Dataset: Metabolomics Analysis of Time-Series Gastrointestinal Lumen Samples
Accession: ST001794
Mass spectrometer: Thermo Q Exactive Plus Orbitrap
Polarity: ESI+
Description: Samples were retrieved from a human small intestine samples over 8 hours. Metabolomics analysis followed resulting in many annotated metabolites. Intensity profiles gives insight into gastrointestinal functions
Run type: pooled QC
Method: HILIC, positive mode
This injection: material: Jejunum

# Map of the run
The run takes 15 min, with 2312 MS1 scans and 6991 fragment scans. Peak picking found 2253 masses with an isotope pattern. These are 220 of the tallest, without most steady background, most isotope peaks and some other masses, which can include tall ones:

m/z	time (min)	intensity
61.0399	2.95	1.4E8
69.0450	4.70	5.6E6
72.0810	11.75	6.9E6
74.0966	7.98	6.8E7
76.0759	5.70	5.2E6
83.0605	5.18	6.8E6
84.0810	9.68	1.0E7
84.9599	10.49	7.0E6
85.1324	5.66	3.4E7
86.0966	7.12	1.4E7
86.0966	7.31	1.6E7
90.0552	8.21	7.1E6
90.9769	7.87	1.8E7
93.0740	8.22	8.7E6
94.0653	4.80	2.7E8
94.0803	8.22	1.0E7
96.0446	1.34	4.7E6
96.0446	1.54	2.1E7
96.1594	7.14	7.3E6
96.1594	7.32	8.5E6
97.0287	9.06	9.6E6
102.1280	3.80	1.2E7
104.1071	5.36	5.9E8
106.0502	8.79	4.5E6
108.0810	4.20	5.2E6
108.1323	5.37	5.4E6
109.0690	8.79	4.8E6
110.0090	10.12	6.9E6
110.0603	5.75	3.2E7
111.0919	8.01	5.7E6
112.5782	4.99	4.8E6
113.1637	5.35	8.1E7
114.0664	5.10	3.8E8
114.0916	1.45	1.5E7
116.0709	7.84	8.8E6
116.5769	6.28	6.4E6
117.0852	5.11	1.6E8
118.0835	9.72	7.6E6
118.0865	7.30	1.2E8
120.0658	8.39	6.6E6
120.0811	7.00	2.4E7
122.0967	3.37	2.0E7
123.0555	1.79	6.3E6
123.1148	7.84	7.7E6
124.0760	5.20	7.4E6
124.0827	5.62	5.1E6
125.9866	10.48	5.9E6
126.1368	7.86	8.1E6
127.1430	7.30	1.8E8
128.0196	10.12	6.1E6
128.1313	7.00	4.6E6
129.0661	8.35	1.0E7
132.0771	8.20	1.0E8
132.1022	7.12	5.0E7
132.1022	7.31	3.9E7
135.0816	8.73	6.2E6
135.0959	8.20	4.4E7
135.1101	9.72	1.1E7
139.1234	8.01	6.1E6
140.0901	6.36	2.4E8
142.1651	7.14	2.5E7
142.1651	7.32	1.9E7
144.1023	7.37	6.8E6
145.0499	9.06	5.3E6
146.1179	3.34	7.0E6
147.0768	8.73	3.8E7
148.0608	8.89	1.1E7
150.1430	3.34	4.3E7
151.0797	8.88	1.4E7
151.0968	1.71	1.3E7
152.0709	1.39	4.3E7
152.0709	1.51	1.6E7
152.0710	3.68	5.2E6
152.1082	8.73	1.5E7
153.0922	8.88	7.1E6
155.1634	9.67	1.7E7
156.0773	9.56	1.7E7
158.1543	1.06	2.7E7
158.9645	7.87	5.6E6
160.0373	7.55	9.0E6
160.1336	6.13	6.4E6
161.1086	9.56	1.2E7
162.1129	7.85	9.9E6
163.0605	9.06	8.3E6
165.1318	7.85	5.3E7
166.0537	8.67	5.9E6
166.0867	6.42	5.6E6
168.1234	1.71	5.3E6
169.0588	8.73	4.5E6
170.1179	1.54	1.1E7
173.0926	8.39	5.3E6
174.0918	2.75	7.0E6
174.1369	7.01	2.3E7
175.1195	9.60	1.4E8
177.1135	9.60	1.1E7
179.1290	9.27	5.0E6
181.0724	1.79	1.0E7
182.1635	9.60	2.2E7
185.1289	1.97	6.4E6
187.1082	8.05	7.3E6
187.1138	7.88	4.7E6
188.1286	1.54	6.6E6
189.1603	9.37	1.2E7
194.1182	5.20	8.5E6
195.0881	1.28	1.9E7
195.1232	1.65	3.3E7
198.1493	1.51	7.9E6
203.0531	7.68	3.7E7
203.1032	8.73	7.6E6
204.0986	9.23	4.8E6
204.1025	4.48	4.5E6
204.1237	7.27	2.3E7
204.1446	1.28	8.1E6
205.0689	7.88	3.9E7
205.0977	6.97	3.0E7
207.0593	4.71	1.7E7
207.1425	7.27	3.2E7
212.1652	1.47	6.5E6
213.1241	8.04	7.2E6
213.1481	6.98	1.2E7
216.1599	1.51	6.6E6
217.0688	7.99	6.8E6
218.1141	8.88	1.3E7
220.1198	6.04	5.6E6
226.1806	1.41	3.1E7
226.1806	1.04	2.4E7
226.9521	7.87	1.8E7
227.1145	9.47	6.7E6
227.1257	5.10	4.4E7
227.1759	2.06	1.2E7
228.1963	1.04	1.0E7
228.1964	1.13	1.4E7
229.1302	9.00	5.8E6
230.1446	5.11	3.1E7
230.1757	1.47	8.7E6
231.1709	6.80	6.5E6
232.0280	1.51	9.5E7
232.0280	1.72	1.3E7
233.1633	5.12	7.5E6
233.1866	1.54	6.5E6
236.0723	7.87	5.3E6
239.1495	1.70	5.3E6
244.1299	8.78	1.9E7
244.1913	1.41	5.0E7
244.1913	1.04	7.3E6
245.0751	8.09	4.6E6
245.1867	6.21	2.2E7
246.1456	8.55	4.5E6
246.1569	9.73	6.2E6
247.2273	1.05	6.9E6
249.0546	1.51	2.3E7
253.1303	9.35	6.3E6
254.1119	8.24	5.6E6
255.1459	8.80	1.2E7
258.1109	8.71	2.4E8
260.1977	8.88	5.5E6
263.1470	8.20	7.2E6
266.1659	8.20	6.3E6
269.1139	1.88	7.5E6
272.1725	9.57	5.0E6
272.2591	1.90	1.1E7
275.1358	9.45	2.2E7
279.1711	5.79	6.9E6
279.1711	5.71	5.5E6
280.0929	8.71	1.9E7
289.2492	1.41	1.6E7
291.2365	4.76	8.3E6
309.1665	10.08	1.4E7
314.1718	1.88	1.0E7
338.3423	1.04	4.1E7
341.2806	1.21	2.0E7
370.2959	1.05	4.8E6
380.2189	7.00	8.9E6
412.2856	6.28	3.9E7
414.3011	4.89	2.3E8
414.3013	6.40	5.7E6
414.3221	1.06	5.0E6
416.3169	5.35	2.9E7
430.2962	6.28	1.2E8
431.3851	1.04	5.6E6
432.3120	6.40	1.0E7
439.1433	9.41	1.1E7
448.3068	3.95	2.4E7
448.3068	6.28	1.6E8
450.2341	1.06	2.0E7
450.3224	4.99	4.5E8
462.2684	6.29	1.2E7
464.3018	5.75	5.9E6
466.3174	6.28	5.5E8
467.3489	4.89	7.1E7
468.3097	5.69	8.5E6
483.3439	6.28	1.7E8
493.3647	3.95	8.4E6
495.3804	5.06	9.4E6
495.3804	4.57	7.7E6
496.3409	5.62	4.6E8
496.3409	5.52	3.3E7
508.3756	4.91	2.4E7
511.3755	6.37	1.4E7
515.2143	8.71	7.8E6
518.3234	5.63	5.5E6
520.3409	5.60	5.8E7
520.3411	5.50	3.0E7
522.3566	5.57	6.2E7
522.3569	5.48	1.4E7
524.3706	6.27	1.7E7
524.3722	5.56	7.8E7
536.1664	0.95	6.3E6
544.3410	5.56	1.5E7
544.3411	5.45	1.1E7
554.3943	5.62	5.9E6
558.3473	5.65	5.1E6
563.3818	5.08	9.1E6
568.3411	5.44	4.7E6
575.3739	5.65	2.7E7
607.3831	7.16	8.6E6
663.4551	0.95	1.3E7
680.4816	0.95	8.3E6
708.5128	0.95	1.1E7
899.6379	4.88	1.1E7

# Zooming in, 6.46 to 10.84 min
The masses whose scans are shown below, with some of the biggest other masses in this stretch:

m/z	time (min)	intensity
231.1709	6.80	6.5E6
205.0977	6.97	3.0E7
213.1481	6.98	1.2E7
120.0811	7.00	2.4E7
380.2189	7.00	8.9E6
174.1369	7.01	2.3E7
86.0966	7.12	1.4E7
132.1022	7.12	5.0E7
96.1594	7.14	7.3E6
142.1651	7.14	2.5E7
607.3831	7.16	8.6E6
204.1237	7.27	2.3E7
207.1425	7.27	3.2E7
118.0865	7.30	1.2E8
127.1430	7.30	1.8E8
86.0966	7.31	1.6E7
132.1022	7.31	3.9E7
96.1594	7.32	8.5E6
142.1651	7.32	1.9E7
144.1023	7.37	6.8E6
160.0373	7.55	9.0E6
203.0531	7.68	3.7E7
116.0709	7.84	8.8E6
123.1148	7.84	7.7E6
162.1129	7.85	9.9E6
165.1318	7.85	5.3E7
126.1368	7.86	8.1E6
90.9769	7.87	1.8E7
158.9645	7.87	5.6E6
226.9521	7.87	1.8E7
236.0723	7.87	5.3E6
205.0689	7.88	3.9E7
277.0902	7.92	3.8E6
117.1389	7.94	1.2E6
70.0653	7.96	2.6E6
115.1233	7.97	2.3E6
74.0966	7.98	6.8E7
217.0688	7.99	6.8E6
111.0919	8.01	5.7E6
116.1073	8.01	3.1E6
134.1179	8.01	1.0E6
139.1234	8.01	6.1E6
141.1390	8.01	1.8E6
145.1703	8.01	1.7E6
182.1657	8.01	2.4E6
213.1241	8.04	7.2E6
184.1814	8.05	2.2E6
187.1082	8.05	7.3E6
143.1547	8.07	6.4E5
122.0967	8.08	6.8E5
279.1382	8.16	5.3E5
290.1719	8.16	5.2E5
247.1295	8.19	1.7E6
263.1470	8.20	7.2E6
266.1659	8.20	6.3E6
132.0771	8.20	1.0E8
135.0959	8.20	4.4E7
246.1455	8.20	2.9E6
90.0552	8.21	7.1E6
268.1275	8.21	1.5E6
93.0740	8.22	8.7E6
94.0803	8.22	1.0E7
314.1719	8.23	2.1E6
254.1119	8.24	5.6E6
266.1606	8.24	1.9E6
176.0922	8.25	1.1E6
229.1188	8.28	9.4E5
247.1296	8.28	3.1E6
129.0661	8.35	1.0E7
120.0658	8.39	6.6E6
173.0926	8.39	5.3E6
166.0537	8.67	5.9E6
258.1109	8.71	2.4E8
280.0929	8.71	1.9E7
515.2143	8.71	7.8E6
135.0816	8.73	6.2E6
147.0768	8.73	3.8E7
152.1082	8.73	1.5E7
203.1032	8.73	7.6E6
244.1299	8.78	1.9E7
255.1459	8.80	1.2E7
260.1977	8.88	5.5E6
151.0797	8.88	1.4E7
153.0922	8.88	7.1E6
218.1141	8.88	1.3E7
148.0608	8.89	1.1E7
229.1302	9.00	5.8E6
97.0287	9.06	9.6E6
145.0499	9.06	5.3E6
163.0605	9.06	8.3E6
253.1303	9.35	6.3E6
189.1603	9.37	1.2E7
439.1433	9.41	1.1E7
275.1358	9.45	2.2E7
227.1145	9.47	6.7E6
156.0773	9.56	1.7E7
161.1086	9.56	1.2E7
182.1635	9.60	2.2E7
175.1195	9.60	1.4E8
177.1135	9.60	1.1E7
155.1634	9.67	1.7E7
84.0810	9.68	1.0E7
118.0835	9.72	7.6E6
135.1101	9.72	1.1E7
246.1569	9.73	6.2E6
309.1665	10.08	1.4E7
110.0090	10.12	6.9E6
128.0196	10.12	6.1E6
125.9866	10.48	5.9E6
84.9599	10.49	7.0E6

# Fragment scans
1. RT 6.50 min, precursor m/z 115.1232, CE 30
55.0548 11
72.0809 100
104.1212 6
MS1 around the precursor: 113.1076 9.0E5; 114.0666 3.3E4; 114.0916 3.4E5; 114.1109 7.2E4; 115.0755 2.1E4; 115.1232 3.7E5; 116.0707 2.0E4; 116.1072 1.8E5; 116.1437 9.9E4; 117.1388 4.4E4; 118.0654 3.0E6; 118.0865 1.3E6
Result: The ion is C6H15N2+. Confidence 1.00.
Peaks: m/z 72.0809 C4H10N+ (loss of C2H5N) | m/z 55.0548 C4H7+ (loss of C2H8N2)

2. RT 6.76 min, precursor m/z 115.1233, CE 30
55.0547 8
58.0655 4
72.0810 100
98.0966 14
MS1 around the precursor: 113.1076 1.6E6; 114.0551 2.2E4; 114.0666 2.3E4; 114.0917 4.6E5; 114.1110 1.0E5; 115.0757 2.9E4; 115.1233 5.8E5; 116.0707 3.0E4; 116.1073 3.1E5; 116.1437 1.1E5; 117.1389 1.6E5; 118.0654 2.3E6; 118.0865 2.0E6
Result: C6H15N2+; most likely C6H14N2 as [M+H]+. No structure assigned. Confidence 0.73.
Possible structures for C6H14N2 [M+H]+ (probability): 2,4,5-trimethylimidazolidine, CC1NC(C)C(C)N1: 0.04 | 2-methyl-1,3-diazepane, CC1NCCCCN1: 0.04 | N'-ethenylbutane-1,4-diamine, C=CNCCCCN: 0.04 | 2-(aziridin-1-yl)-2-methylpropan-1-amine, CC(C)(CN)N1CC1: 0.03 | other: 0.85
Peaks: m/z 98.0966 C6H12N+ (loss of NH3) | m/z 72.0810 C4H10N+ (loss of C2H5N) | m/z 55.0547 C4H7+ (loss of C2H8N2)

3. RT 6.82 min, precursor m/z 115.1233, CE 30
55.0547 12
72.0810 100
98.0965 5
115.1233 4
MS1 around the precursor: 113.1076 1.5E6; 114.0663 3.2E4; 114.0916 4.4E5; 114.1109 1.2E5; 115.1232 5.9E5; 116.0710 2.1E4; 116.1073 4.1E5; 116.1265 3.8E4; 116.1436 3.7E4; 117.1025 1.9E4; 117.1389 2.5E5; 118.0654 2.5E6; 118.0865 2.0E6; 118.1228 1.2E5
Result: C6H15N2+; most likely C6H14N2 as [M+H]+. No structure assigned. Confidence 0.74.
Possible structures for C6H14N2 [M+H]+ (probability): 2,4,5-trimethylimidazolidine, CC1NC(C)C(C)N1: 0.04 | 2-methyl-1,3-diazepane, CC1NCCCCN1: 0.04 | N'-ethenylbutane-1,4-diamine, C=CNCCCCN: 0.04 | 2-(aziridin-1-yl)-2-methylpropan-1-amine, CC(C)(CN)N1CC1: 0.03 | other: 0.85
Peaks: m/z 115.1233 C6H15N2+ (precursor) | m/z 98.0965 C6H12N+ (loss of NH3) | m/z 72.0810 C4H10N+ (loss of C2H5N) | m/z 55.0547 C4H7+ (loss of C2H8N2)

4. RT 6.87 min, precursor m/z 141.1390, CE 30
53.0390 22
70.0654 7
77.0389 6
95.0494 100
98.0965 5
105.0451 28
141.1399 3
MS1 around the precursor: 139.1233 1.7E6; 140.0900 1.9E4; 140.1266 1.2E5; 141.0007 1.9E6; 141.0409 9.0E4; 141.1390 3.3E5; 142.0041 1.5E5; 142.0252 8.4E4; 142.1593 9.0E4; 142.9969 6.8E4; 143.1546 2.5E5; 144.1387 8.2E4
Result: C8H17N2+; most likely C8H16N2 as [M+H]+. No structure assigned. Some main peaks are unassigned, so the spectrum may be mixed. The spectrum may be mixed.

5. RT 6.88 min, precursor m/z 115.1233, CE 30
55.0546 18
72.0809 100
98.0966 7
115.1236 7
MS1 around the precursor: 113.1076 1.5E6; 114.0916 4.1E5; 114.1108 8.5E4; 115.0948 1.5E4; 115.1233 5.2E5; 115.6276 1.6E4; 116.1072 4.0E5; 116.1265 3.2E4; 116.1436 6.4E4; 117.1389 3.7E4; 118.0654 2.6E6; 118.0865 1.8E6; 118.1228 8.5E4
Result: C6H15N2+; most likely C6H14N2 as [M+H]+. No structure assigned. Confidence 0.74.
Possible structures for C6H14N2 [M+H]+ (probability): 2,4,5-trimethylimidazolidine, CC1NC(C)C(C)N1: 0.04 | 2-methyl-1,3-diazepane, CC1NCCCCN1: 0.04 | N'-ethenylbutane-1,4-diamine, C=CNCCCCN: 0.04 | 2-(aziridin-1-yl)-2-methylpropan-1-amine, CC(C)(CN)N1CC1: 0.03 | other: 0.85
Peaks: m/z 115.1236 C6H15N2+ (precursor) | m/z 98.0966 C6H12N+ (loss of NH3) | m/z 72.0809 C4H10N+ (loss of C2H5N) | m/z 55.0546 C4H7+ (loss of C2H8N2)

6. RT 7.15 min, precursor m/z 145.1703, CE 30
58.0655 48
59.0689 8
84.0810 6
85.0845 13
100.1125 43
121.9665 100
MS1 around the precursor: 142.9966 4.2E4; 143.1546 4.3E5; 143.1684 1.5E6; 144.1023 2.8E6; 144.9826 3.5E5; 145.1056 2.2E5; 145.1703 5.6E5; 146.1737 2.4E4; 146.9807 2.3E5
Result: Tentative composition C8H21N2+. The spectrum may be mixed.

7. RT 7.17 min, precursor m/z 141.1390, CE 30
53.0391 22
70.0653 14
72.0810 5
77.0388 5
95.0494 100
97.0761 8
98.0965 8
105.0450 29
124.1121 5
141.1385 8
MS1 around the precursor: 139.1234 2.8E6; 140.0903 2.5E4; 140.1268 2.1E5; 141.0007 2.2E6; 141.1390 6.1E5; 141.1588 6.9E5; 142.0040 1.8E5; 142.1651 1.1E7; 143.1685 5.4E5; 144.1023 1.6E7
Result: C8H17N2+; most likely C8H16N2 as [M+H]+. No structure assigned. Some main peaks are unassigned, so the spectrum may be mixed. The spectrum may be mixed.

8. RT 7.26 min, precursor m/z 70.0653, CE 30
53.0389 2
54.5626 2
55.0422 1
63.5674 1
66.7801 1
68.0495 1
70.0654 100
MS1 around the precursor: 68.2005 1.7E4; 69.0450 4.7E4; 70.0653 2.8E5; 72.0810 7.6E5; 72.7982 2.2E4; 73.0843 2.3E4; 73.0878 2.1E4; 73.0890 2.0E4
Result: The ion is C4H8N+.

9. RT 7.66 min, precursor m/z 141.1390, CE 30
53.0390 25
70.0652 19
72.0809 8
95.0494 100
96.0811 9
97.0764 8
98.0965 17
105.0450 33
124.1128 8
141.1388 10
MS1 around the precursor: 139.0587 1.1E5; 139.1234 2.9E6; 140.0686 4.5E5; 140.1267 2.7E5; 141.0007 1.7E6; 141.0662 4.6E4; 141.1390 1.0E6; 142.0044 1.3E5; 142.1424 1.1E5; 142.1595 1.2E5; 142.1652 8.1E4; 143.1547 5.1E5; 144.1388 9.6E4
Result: C8H17N2+; most likely C8H16N2 as [M+H]+. No structure assigned. Some main peaks are unassigned, so the spectrum may be mixed. The spectrum may be mixed.

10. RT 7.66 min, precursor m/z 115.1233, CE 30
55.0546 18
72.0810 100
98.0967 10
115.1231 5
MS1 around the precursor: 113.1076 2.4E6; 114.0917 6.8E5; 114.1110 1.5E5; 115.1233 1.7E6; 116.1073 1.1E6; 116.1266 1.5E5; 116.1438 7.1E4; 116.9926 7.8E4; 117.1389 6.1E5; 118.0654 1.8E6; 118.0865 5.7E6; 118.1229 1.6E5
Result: C6H15N2+; most likely C6H14N2 as [M+H]+. No structure assigned. Confidence 0.74.
Possible structures for C6H14N2 [M+H]+ (probability): 2,4,5-trimethylimidazolidine, CC1NC(C)C(C)N1: 0.04 | 2-methyl-1,3-diazepane, CC1NCCCCN1: 0.04 | N'-ethenylbutane-1,4-diamine, C=CNCCCCN: 0.04 | 2-(aziridin-1-yl)-2-methylpropan-1-amine, CC(C)(CN)N1CC1: 0.03 | other: 0.85
Peaks: m/z 115.1231 C6H15N2+ (precursor) | m/z 98.0967 C6H12N+ (loss of NH3) | m/z 72.0810 C4H10N+ (loss of C2H5N) | m/z 55.0546 C4H7+ (loss of C2H8N2)

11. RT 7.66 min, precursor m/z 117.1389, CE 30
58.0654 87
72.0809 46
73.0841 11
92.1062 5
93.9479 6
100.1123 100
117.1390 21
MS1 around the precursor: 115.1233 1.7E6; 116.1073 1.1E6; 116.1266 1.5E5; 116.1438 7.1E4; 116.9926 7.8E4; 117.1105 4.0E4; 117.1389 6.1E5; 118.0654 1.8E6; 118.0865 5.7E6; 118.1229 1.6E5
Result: C6H17N2+; most likely C6H16N2 as [M+H]+. No structure assigned. Confidence 0.98. Class: Organonitrogen compounds.
Peaks: m/z 117.1390 C6H17N2+ (precursor) | m/z 100.1123 C6H14N+ (loss of NH3) | m/z 72.0809 C4H10N+ (loss of C2H7N) | m/z 58.0654 C3H8N+ (loss of C3H9N)

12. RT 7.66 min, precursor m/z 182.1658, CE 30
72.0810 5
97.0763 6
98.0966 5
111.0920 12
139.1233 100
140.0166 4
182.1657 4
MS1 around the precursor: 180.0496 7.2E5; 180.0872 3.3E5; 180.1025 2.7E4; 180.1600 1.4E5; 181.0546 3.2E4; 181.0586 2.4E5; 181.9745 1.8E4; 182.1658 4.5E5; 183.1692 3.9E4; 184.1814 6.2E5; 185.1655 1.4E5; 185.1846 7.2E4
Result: C10H20N3+; most likely C10H19N3 as [M+H]+. No structure assigned. Confidence 0.82.
Peaks: m/z 182.1657 C10H20N3+ (precursor) | m/z 139.1233 C8H15N2+ (loss of C2H5N) | m/z 111.0920 C6H11N2+ (loss of C4H9N) | m/z 98.0966 C6H12N+ (loss of C4H8N2) | m/z 97.0763 C5H9N2+ (loss of C5H11N) | m/z 72.0810 C4H10N+

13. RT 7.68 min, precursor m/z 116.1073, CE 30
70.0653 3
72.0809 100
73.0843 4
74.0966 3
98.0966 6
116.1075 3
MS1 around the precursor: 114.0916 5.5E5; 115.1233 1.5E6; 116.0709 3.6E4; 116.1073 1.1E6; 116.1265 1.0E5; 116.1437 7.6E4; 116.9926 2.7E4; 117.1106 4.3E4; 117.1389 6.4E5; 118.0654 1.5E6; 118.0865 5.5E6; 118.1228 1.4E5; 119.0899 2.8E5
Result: The ion is C6H14NO+. Confidence 1.00.
Peaks: m/z 116.1075 C6H14NO+ (precursor) | m/z 98.0966 C6H12N+ (loss of H2O) | m/z 72.0809 C4H10N+ (loss of C2H4O)

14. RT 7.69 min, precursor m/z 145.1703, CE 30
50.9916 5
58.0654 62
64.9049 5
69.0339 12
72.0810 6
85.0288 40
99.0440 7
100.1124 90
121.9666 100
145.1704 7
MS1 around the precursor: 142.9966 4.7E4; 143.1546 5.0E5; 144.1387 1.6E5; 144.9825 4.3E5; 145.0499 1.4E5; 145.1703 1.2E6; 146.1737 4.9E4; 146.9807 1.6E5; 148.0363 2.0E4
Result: C8H21N2+; most likely C8H20N2 as [M+H]+. No structure assigned. Some main peaks are unassigned, so the spectrum may be mixed.

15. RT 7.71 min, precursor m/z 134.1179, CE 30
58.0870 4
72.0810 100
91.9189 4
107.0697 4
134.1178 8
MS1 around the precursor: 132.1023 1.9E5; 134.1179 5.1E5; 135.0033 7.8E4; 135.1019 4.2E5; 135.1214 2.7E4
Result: C6H16NO2+; most likely C6H15NO2 as [M+H]+. No structure assigned. Confidence 0.84.
Possible structures for C6H15NO2 [M+H]+ (probability): 2-(2-(Dimethylamino)ethoxy)ethanol, CN(C)CCOCCO: 0.12 | other: 0.88
Peaks: m/z 134.1178 C6H16NO2+ (precursor) | m/z 72.0810 C4H10N+ (loss of C2H6O2)

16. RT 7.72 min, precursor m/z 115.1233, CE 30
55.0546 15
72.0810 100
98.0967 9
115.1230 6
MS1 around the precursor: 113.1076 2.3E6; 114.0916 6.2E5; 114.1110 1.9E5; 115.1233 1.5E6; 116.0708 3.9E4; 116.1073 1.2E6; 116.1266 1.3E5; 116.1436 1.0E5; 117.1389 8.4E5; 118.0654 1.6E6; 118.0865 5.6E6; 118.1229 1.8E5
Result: C6H15N2+; most likely C6H14N2 as [M+H]+. No structure assigned. Confidence 0.74.
Possible structures for C6H14N2 [M+H]+ (probability): 2,4,5-trimethylimidazolidine, CC1NC(C)C(C)N1: 0.04 | 2-methyl-1,3-diazepane, CC1NCCCCN1: 0.04 | N'-ethenylbutane-1,4-diamine, C=CNCCCCN: 0.04 | 2-(aziridin-1-yl)-2-methylpropan-1-amine, CC(C)(CN)N1CC1: 0.03 | other: 0.85
Peaks: m/z 115.1230 C6H15N2+ (precursor) | m/z 98.0967 C6H12N+ (loss of NH3) | m/z 72.0810 C4H10N+ (loss of C2H5N) | m/z 55.0546 C4H7+ (loss of C2H8N2)

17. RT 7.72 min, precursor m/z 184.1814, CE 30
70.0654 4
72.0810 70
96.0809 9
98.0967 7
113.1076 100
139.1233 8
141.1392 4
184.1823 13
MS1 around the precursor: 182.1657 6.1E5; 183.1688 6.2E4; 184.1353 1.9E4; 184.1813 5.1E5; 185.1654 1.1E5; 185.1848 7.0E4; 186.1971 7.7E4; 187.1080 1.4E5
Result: The ion is C10H22N3+. Confidence 1.00.
Peaks: m/z 184.1823 C10H22N3+ (precursor) | m/z 141.1392 C8H17N2+ (loss of C2H5N) | m/z 139.1233 C8H15N2+ (loss of C2H7N) | m/z 113.1076 C6H13N2+ (loss of C4H9N) | m/z 98.0967 C6H12N+ (loss of C4H10N2) | m/z 96.0809 C6H10N+ (loss of C4H12N2) | m/z 72.0810 C4H10N+ | m/z 70.0654 C4H8N+

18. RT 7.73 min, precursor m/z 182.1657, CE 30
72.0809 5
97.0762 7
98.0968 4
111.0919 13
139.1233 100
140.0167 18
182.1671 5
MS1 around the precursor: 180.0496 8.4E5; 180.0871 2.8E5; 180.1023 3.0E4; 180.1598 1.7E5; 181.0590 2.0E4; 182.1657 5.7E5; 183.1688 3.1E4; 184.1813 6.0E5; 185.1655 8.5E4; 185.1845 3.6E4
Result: C10H20N3+; most likely C10H19N3 as [M+H]+. No structure assigned. Confidence 0.75.
Peaks: m/z 182.1671 C10H20N3+ (precursor) | m/z 139.1233 C8H15N2+ (loss of C2H5N) | m/z 111.0919 C6H11N2+ (loss of C4H9N) | m/z 98.0968 C6H12N+ (loss of C4H8N2) | m/z 97.0762 C5H9N2+ (loss of C5H11N) | m/z 72.0809 C4H10N+

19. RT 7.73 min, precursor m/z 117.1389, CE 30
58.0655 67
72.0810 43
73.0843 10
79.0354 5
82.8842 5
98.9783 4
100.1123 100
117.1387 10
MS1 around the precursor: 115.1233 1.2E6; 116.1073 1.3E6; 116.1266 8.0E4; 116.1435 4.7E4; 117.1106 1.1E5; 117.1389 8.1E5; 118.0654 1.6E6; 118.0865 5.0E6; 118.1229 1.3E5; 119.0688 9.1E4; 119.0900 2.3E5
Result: C6H17N2+; most likely C6H16N2 as [M+H]+. No structure assigned. Confidence 0.98. Class: Organonitrogen compounds.
Peaks: m/z 117.1387 C6H17N2+ (precursor) | m/z 100.1123 C6H14N+ (loss of NH3) | m/z 72.0810 C4H10N+ (loss of C2H7N) | m/z 58.0655 C3H8N+ (loss of C3H9N)

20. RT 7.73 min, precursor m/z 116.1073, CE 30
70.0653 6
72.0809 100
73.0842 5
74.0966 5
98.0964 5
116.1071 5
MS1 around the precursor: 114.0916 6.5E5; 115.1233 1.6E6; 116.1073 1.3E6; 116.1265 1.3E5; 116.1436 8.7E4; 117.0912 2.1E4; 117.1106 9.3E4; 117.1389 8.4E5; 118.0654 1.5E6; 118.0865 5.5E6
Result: The ion is C6H14NO+. Confidence 1.00.
Peaks: m/z 116.1071 C6H14NO+ (precursor) | m/z 98.0964 C6H12N+ (loss of H2O) | m/z 74.0966 C4H12N+ (loss of C2H2O) | m/z 72.0809 C4H10N+ (loss of C2H4O) | m/z 70.0653 C4H8N+ (loss of C2H6O)

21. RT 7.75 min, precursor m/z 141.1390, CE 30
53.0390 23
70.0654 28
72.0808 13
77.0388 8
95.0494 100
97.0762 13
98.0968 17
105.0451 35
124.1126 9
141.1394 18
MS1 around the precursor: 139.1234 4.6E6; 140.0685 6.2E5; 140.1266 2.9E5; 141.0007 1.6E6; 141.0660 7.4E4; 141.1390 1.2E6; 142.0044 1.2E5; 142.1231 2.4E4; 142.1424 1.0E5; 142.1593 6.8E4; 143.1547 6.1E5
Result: C8H17N2+; most likely C8H16N2 as [M+H]+. No structure assigned. Some main peaks are unassigned, so the spectrum may be mixed. The spectrum may be mixed.

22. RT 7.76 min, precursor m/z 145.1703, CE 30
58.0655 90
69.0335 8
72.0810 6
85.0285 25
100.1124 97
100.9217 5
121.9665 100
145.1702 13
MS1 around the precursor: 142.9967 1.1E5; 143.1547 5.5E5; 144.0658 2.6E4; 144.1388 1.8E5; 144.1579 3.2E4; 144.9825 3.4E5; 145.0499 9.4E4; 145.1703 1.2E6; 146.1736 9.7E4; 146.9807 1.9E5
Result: C8H21N2+; most likely C8H20N2 as [M+H]+. No structure assigned. Confidence 0.98. Class: Organonitrogen compounds.
Possible structures for C8H20N2 [M+H]+ (probability): 1-N,1-N,3-N,3-N-tetramethylbutane-1,3-diamine, CC(CCN(C)C)N(C)C: 0.12 | 1-N,3-N-diethylbutane-1,3-diamine, CCNCCC(C)NCC: 0.03 | other: 0.85
Peaks: m/z 145.1702 C8H21N2+ (precursor) | m/z 100.1124 C6H14N+ (loss of C2H7N) | m/z 72.0810 C4H10N+ (loss of C4H11N) | m/z 58.0655 C3H8N+ (loss of C5H13N)

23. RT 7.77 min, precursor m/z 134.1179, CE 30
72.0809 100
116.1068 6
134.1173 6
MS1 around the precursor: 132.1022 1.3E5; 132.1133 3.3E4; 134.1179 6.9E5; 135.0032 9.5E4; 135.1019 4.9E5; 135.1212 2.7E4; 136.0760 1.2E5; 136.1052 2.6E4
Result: C6H16NO2+; most likely C6H15NO2 as [M+H]+. No structure assigned. Confidence 0.87.
Possible structures for C6H15NO2 [M+H]+ (probability): 2-(2-(Dimethylamino)ethoxy)ethanol, CN(C)CCOCCO: 0.12 | 1-[ethyl(2-hydroxyethyl)amino]ethanol, CCN(CCO)C(C)O: 0.04 | 2-(3-amino-2-methylpropoxy)ethanol, CC(CN)COCCO: 0.03 | other: 0.81
Peaks: m/z 134.1173 C6H16NO2+ (precursor) | m/z 116.1068 C6H14NO+ (loss of H2O) | m/z 72.0809 C4H10N+ (loss of C2H6O2)

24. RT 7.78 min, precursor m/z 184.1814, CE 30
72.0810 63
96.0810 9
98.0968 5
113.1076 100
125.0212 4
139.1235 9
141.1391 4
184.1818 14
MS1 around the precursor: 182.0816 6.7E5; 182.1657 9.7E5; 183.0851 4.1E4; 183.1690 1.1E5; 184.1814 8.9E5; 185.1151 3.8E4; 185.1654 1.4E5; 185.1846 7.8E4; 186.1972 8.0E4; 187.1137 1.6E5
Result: The ion is C10H22N3+. Confidence 1.00.
Peaks: m/z 184.1818 C10H22N3+ (precursor) | m/z 141.1391 C8H17N2+ (loss of C2H5N) | m/z 139.1235 C8H15N2+ (loss of C2H7N) | m/z 113.1076 C6H13N2+ (loss of C4H9N) | m/z 98.0968 C6H12N+ (loss of C4H10N2) | m/z 96.0810 C6H10N+ (loss of C4H12N2) | m/z 72.0810 C4H10N+

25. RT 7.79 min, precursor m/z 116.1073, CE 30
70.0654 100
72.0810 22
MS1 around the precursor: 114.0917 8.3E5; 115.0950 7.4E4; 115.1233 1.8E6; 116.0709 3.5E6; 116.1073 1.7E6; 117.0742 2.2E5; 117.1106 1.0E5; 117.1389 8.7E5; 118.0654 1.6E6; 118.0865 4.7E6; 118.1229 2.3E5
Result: The ion is C6H14NO+. Confidence 1.00.
Peaks: m/z 72.0810 C4H10N+ (loss of C2H4O) | m/z 70.0654 C4H8N+ (loss of C2H6O)

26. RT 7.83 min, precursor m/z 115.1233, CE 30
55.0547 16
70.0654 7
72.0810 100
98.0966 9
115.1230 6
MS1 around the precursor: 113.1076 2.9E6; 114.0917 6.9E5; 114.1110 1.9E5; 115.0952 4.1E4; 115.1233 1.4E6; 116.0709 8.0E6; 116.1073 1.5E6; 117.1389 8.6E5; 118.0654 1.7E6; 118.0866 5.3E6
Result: C6H15N2+; most likely C6H14N2 as [M+H]+. No structure assigned. Confidence 0.74.
Possible structures for C6H14N2 [M+H]+ (probability): 2,4,5-trimethylimidazolidine, CC1NC(C)C(C)N1: 0.04 | 2-methyl-1,3-diazepane, CC1NCCCCN1: 0.04 | N'-ethenylbutane-1,4-diamine, C=CNCCCCN: 0.04 | 2-(aziridin-1-yl)-2-methylpropan-1-amine, CC(C)(CN)N1CC1: 0.03 | other: 0.85
Peaks: m/z 115.1230 C6H15N2+ (precursor) | m/z 98.0966 C6H12N+ (loss of NH3) | m/z 72.0810 C4H10N+ (loss of C2H5N) | m/z 70.0654 C4H8N+ (loss of C2H7N) | m/z 55.0547 C4H7+ (loss of C2H8N2)

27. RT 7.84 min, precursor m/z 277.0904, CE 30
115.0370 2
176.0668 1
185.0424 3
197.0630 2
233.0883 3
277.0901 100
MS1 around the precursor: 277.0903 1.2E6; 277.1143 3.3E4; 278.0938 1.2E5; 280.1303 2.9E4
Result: C9H18NaO8+; most likely C9H18O8 as [M+Na]+. No structure assigned. Confidence 0.98.
Possible structures for C9H18O8 [M+Na]+ (probability): OCC(O)COC1OC(CO)C(O)C(O)C1O: 0.50 | 2-(alpha-galactosyl)glycerol, OCC(CO)OC1OC(CO)C(O)C(O)C1O: 0.21 | other: 0.29
Peaks: m/z 277.0901 C9H18NaO8+ (precursor) | m/z 185.0424 C6H10NaO5+ (loss of C3H8O3) | m/z 115.0370 C3H8NaO3+

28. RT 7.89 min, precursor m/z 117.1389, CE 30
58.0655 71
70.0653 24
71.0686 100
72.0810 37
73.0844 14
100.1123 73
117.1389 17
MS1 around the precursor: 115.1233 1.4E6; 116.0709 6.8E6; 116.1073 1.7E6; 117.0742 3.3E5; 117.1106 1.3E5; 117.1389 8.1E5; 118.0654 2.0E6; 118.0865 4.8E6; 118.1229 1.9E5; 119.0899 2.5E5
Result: C6H17N2+; most likely C6H16N2 as [M+H]+. No structure assigned. Confidence 0.98. Class: Organonitrogen compounds.
Possible structures for C6H16N2 [M+H]+ (probability): N',N',2-trimethylpropane-1,3-diamine, CC(CN)CN(C)C: 0.11 | N',N'-dimethylbutane-1,4-diamine, CN(C)CCCCN: 0.09 | other: 0.80
Peaks: m/z 117.1389 C6H17N2+ (precursor) | m/z 100.1123 C6H14N+ (loss of NH3) | m/z 72.0810 C4H10N+ (loss of C2H7N) | m/z 58.0655 C3H8N+ (loss of C3H9N)

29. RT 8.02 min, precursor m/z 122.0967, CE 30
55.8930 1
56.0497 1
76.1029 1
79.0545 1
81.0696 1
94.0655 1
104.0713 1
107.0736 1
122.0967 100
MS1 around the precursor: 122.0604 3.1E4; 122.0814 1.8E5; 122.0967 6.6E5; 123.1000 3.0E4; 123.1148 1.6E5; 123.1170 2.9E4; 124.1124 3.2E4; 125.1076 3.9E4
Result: Tentative composition C8H12N+. Confidence 0.84.
Peaks: m/z 122.0967 C8H12N+ (precursor) | m/z 107.0736 C7H9N+• | m/z 94.0655 C6H8N+ (loss of C2H4) | m/z 81.0696 C6H9+ (loss of C2H3N) | m/z 79.0545 C6H7+ (loss of C2H5N) | m/z 56.0497 C3H6N+ (loss of C5H6)

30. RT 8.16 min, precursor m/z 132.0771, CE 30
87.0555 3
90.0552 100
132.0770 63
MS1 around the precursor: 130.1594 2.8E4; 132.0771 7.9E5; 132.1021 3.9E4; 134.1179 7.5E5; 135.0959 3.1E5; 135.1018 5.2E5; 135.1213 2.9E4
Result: [M+H]+ of C4H9N3O2, probably Creatine, CN(CC(=O)O)C(=N)N. Confidence 0.85. Class: Carboxylic acids and derivatives.
Possible structures for C4H9N3O2 [M+H]+ (probability): Creatine, CN(CC(=O)O)C(=N)N: 0.85 | other: 0.15
Peaks: m/z 132.0770 C4H10N3O2+ (precursor) | m/z 90.0552 C3H8NO2+ (loss of CH2N2)

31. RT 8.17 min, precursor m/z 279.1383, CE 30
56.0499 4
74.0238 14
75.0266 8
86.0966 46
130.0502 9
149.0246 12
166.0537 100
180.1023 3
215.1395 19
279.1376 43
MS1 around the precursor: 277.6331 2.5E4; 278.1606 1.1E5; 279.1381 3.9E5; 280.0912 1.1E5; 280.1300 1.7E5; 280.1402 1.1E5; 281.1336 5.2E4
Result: C11H23N2O4S+; most likely C11H22N2O4S as [M+H]+. No structure assigned. Confidence 0.97.
Possible structures for C11H22N2O4S [M+H]+ (probability): Ile-Met(O), CCC(C)C(N)C(=O)NC(CC[S+](C)[O-])C(=O)O: 0.28 | CC(C)CC(N)C(=O)NC(CCS(C)=O)C(=O)O: 0.18 | other: 0.54
Peaks: m/z 279.1376 C11H23N2O4S+ (precursor) | m/z 215.1395 C10H19N2O3+ (loss of CH4OS) | m/z 166.0537 C5H12NO3S+ | m/z 149.0246 C8H5O3+ | m/z 130.0502 C5H8NO3+ | m/z 86.0966 C5H12N+ | m/z 75.0266 C3H7S+ | m/z 74.0238 C2H4NO2+

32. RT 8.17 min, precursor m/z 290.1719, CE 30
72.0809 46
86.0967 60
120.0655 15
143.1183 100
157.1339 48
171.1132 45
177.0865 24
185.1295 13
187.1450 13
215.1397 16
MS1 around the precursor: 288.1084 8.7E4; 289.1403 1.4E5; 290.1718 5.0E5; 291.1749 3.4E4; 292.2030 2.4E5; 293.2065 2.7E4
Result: C12H24N3O5+; most likely C12H23N3O5 as [M+H]+. No structure assigned. Confidence 0.99.
Peaks: m/z 215.1397 C10H19N2O3+ (loss of C2H5NO2) | m/z 187.1450 C9H19N2O2+ | m/z 185.1295 C9H17N2O2+ | m/z 177.0865 C6H13N2O4+ | m/z 171.1132 C8H15N2O2+ | m/z 157.1339 C8H17N2O+ | m/z 143.1183 C7H15N2O+ | m/z 120.0655 C4H10NO3+ | m/z 86.0967 C5H12N+ | m/z 72.0809 C4H10N+

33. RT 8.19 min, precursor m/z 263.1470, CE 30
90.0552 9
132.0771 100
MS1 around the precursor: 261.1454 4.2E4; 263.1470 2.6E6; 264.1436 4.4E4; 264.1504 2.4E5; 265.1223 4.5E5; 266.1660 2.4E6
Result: Appears at about the same time as scan 30, and the two masses fit one molecule, C4H9N3O2, as [M+H]+ there and [2M+H]+ here. So this ion is probably C8H19N6O4+.
Peaks: m/z 132.0771 C4H10N3O2+ | m/z 90.0552 C3H8NO2+

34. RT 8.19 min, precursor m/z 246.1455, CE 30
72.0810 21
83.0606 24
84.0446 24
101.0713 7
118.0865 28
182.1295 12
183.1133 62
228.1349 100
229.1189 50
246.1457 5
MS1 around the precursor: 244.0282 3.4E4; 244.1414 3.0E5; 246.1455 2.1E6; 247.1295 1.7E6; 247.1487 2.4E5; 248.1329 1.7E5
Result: C10H20N3O4+; most likely C10H19N3O4 as [M+H]+. No structure assigned. Confidence 1.00. Class: Carboxylic acids and derivatives.
Possible structures for C10H19N3O4 [M+H]+ (probability): Glutaminyl-Valine, CC(C)C(NC(=O)C(N)CCC(N)=O)C(=O)O: 0.24 | other: 0.76
Peaks: m/z 246.1457 C10H20N3O4+ (precursor) | m/z 229.1189 C10H17N2O4+ (loss of NH3) | m/z 228.1349 C10H18N3O3+ (loss of H2O) | m/z 183.1133 C9H15N2O2+ (loss of CH5NO2) | m/z 182.1295 C9H16N3O+ (loss of CH2O2 + H2O) | m/z 118.0865 C5H12NO2+ | m/z 101.0713 C4H9N2O+ | m/z 84.0446 C4H6NO+ | m/z 83.0606 C4H7N2+ | m/z 72.0810 C4H10N+

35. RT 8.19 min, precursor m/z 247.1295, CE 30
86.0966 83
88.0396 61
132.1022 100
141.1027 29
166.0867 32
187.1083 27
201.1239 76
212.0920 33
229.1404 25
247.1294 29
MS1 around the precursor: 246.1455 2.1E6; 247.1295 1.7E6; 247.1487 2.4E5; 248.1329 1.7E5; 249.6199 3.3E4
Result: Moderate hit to aspartylleucine, CC(C)CC(NC(=O)C(N)CC(=O)O)C(=O)O; C10H18N2O5 as [M+H]+. The formula is firmer than the structure.
Peaks: m/z 247.1294 C10H19N2O5+ (precursor) | m/z 212.0920 C10H14NO4+ (loss of H2O + NH3) | m/z 201.1239 C9H17N2O3+ (loss of CH2O2) | m/z 187.1083 C8H15N2O3+ (loss of C2H4O2) | m/z 166.0867 C9H12NO2+ | m/z 141.1027 C7H13N2O+ | m/z 132.1022 C6H14NO2+ | m/z 88.0396 C3H6NO2+ | m/z 86.0966 C5H12N+

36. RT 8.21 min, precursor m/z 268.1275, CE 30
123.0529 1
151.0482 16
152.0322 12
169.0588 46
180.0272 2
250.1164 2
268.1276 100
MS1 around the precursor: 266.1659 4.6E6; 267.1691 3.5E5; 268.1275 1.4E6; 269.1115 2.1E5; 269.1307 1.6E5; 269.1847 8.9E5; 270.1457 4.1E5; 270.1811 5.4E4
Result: Elutes with scan 34, and together they fit one molecule, C10H19N3O4, as [M+H]+ there and [M+Na]+ here. So this ion is probably C10H19N3NaO4+.
Possible structures for C10H19N3O4 [M+Na]+ (probability): H-Val-Gln-OH, CC(C)C(N)C(=O)NC(CCC(N)=O)C(=O)O: 0.29 | Glutaminyl-Valine, CC(C)C(NC(=O)C(N)CCC(N)=O)C(=O)O: 0.06 | other: 0.65
Peaks: m/z 268.1276 C10H19N3NaO4+ (precursor) | m/z 180.0272 C6H7NNaO4+ (loss of C4H12N2) | m/z 169.0588 C5H10N2NaO3+ (loss of C5H9NO) | m/z 152.0322 C5H7NNaO3+ | m/z 151.0482 C5H8N2NaO2+

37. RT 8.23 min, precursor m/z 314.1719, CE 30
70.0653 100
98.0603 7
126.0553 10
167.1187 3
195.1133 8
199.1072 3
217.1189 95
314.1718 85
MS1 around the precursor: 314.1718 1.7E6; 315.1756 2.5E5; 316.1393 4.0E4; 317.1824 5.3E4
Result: Tentatively Pro-Pro-Thr, CC(O)C(NC(=O)C1CCCN1C(=O)C1CCCN1)C(=O)O or a related isomer (C14H23N3O5, [M+H]+). Confidence 0.68. Class: Polypeptides.
Peaks: m/z 314.1718 C14H24N3O5+ (precursor) | m/z 217.1189 C9H17N2O4+ (loss of C5H7NO) | m/z 195.1133 C10H15N2O2+ | m/z 126.0553 C6H8NO2+ | m/z 98.0603 C5H8NO+ | m/z 70.0653 C4H8N+

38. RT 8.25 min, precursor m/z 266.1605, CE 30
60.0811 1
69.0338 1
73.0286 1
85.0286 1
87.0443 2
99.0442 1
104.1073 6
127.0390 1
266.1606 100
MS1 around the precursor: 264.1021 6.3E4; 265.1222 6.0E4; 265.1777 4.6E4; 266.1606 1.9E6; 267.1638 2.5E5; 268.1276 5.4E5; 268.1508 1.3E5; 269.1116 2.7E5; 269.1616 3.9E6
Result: The ion is C11H24NO6+. Confidence 1.00. Class: Organooxygen compounds.
Peaks: m/z 266.1606 C11H24NO6+ (precursor) | m/z 127.0390 C6H7O3+ | m/z 104.1073 C5H14NO+ | m/z 99.0442 C5H7O2+ | m/z 87.0443 C4H7O2+ | m/z 85.0286 C4H5O2+ | m/z 73.0286 C3H5O2+ | m/z 69.0338 C4H5O+ | m/z 60.0811 C3H10N+

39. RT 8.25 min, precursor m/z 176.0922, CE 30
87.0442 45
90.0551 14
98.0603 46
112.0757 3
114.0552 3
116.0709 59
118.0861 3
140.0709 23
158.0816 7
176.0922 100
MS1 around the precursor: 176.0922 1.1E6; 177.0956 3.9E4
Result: [M+H]+ of C7H13NO4, probably Spermidic acid, O=C(O)CCCNCCC(=O)O. Confidence 0.71. Class: Carboxylic acids and derivatives.
Possible structures for C7H13NO4 [M+H]+ (probability): Spermidic acid, O=C(O)CCCNCCC(=O)O: 0.71 | other: 0.29
Peaks: m/z 176.0922 C7H14NO4+ (precursor) | m/z 158.0816 C7H12NO3+ (loss of H2O) | m/z 140.0709 C7H10NO2+ (loss of 2 H2O) | m/z 118.0861 C5H12NO2+ (loss of C2H2O2) | m/z 116.0709 C5H10NO2+ (loss of C2H4O2) | m/z 114.0552 C5H8NO2+ (loss of C2H6O2) | m/z 112.0757 C6H10NO+ (loss of CH2O2 + H2O) | m/z 98.0603 C5H8NO+ (loss of C2H6O3) | m/z 90.0551 C3H8NO2+ (loss of C4H6O2) | m/z 87.0442 C4H7O2+ (piece *CCCC(=O)O)

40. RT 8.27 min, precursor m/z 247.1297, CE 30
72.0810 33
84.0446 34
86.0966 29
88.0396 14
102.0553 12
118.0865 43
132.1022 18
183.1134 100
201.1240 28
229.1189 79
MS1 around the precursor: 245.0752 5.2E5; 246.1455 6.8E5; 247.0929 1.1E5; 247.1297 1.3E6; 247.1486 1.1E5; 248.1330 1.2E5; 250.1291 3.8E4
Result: Tentatively H-glu-val-oh, CC(C)C(NC(=O)C(N)CCC(=O)O)C(=O)O or a related isomer (C10H18N2O5, [M+H]+). Confidence 0.63. Class: Carboxylic acids and derivatives.
Peaks: m/z 229.1189 C10H17N2O4+ (loss of H2O) | m/z 201.1240 C9H17N2O3+ (loss of CH2O2) | m/z 183.1134 C9H15N2O2+ (loss of CH2O2 + H2O) | m/z 132.1022 C6H14NO2+ | m/z 118.0865 C5H12NO2+ | m/z 102.0553 C4H8NO2+ | m/z 88.0396 C3H6NO2+ | m/z 86.0966 C5H12N+ | m/z 84.0446 C4H6NO+ | m/z 72.0810 C4H10N+

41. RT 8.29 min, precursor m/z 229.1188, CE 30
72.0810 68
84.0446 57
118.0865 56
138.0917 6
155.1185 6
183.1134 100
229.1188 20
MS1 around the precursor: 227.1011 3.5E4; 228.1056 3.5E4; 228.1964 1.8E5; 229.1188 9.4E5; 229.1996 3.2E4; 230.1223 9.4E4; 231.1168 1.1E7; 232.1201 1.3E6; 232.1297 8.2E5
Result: Appears at about the same time as scan 40, and together they fit one molecule, C10H18N2O5, as [M+H]+ there and [M+H-H2O]+ here. The ion is then C10H17N2O4+.
Peaks: m/z 229.1188 C10H17N2O4+ (precursor) | m/z 183.1134 C9H15N2O2+ (loss of CH2O2) | m/z 155.1185 C8H15N2O+ (loss of C2H2O3) | m/z 138.0917 C8H12NO+ (loss of C2H5NO3) | m/z 118.0865 C5H12NO2+ | m/z 84.0446 C4H6NO+ | m/z 72.0810 C4H10N+

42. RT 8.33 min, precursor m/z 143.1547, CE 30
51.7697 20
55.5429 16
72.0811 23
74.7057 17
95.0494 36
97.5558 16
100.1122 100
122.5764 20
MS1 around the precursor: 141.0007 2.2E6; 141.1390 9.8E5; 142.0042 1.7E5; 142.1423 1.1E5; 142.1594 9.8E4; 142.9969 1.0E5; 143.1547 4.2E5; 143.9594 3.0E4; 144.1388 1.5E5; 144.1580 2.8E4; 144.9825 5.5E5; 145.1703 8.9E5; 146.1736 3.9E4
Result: The ion is C8H19N2+. Some main peaks are unassigned, so the spectrum may be mixed.

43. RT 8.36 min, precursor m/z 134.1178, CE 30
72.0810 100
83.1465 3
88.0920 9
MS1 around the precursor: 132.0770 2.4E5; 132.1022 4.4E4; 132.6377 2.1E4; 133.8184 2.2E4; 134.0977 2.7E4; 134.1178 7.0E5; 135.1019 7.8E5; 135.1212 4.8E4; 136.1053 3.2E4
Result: C6H16NO2+; most likely C6H15NO2 as [M+H]+. No structure assigned. Confidence 0.85.
Peaks: m/z 72.0810 C4H10N+ (loss of C2H6O2)

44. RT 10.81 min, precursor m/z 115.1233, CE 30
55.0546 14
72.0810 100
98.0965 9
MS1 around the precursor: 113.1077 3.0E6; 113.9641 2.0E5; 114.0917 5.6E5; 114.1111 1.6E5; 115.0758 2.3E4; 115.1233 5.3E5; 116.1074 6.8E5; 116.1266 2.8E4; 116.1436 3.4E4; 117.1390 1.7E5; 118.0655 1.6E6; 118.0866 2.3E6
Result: C6H15N2+; most likely C6H14N2 as [M+H]+. No structure assigned. Confidence 0.74.
Peaks: m/z 98.0965 C6H12N+ (loss of NH3) | m/z 72.0810 C4H10N+ (loss of C2H5N) | m/z 55.0546 C4H7+ (loss of C2H8N2)

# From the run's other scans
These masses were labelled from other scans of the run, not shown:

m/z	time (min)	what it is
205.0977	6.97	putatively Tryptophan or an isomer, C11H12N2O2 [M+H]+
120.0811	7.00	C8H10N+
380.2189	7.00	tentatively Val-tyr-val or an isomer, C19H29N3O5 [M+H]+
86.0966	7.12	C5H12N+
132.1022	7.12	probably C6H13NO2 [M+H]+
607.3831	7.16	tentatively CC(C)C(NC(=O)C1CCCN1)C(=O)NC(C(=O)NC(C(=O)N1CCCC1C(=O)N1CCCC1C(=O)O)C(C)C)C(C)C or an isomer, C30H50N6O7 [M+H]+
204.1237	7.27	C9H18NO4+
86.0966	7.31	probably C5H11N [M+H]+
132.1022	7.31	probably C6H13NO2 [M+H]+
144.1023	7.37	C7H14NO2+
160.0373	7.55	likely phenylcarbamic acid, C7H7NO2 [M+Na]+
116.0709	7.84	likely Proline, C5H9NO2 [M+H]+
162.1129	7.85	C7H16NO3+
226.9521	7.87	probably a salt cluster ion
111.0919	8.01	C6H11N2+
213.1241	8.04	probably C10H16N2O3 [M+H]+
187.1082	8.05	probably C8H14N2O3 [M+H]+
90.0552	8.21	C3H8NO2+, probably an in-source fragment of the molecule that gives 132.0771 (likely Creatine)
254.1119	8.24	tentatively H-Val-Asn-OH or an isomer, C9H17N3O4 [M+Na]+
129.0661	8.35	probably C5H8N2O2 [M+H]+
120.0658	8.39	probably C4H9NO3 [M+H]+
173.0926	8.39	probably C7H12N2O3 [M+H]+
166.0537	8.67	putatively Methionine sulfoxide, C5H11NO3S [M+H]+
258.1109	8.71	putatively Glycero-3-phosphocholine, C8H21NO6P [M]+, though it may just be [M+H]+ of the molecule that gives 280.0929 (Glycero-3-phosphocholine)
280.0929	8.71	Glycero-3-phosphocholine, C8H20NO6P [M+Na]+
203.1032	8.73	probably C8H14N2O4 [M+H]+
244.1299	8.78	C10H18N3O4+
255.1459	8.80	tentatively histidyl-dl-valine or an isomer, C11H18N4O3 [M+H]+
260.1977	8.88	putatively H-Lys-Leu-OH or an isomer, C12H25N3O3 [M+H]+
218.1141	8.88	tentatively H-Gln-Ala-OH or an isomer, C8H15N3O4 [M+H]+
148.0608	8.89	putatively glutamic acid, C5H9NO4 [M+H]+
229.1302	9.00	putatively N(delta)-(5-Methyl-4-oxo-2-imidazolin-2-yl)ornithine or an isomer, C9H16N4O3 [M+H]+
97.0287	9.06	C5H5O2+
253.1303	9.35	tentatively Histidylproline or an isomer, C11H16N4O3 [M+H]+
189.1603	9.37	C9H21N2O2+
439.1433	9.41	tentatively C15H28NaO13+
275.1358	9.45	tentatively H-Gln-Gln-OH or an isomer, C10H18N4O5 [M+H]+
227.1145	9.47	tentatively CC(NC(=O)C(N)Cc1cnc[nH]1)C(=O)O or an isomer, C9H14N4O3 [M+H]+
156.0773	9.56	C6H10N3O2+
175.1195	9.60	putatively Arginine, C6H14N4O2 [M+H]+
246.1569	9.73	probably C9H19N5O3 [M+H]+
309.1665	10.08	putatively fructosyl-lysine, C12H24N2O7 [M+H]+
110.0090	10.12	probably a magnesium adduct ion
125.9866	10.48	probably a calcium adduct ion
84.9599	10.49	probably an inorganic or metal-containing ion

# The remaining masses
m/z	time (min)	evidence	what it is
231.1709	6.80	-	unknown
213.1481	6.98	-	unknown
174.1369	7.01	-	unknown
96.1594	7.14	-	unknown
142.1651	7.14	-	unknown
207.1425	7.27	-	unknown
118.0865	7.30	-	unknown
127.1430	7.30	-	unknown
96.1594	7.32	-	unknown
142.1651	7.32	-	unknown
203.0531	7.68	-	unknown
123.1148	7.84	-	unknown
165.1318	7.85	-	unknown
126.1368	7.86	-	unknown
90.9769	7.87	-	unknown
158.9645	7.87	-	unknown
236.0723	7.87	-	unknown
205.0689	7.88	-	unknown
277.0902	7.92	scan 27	probably C9H18O8 [M+Na]+
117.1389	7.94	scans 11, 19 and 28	probably C6H16N2 [M+H]+
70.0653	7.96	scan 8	probably C4H8N+
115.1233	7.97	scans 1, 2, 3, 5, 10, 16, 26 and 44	probably C6H14N2 [M+H]+
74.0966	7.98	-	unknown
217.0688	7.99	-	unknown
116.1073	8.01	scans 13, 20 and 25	C6H14NO+
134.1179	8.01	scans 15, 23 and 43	probably C6H15NO2 [M+H]+
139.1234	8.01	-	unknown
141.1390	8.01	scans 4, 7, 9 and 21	probably C8H16N2 [M+H]+ (the spectrum may be mixed)
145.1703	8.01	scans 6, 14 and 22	probably C8H20N2 [M+H]+ (the spectrum may be mixed)
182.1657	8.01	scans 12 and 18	probably C10H19N3 [M+H]+
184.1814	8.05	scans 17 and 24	C10H22N3+
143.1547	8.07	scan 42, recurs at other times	probably C8H19N2+ (the spectrum may be mixed) (perhaps background, or a peak's tail)
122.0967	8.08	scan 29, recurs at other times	tentatively C8H12N+ (perhaps background, or a peak's tail)
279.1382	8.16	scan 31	probably C11H22N2O4S [M+H]+
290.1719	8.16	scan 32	probably C12H23N3O5 [M+H]+
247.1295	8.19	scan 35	tentatively aspartylleucine or an isomer, C10H18N2O5 [M+H]+
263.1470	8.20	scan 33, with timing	probably [2M+H]+ of the molecule that gives 132.0771 (likely Creatine)
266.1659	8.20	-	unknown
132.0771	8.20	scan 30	likely Creatine, C4H9N3O2 [M+H]+
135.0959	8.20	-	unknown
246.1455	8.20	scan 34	probably C10H19N3O4 [M+H]+
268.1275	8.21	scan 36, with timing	probably [M+Na]+ of the molecule that gives 246.1455 (C10H19N3O4)
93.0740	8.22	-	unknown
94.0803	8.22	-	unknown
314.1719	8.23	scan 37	tentatively Pro-Pro-Thr or an isomer, C14H23N3O5 [M+H]+
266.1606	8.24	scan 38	C11H24NO6+
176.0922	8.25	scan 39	likely Spermidic acid, C7H13NO4 [M+H]+
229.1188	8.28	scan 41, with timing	probably [M+H-H2O]+ of the molecule that gives 247.1296 (tentatively H-glu-val-oh or an isomer)
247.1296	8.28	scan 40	tentatively H-glu-val-oh or an isomer, C10H18N2O5 [M+H]+
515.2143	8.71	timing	probably [2M+H]+ of the molecule that gives 280.0929 (Glycero-3-phosphocholine)
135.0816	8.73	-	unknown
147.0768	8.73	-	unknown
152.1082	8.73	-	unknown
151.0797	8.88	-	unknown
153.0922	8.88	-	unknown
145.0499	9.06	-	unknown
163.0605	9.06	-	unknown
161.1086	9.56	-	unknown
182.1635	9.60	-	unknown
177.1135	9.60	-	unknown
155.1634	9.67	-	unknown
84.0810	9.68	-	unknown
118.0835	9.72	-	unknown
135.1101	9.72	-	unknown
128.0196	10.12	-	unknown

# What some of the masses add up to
- At 8.20 min, 3 masses probably come from one molecule, likely Creatine (C4H9N3O2): 132.0771 [M+H]+, 263.1470 [2M+H]+ and 90.0552 fragment.
- At 8.20 min, 2 masses probably come from one molecule, C10H19N3O4: 246.1455 [M+H]+ and 268.1275 [M+Na]+.
- At 8.28 min, 2 masses probably come from one molecule, tentatively H-glu-val-oh or an isomer (C10H18N2O5): 247.1296 [M+H]+ and 229.1188 [M+H-H2O]+.
- At 8.71 min, 2 masses probably come from one molecule, Glycero-3-phosphocholine (C8H20NO6P): 280.0929 [M+Na]+ and 515.2143 [2M+H]+.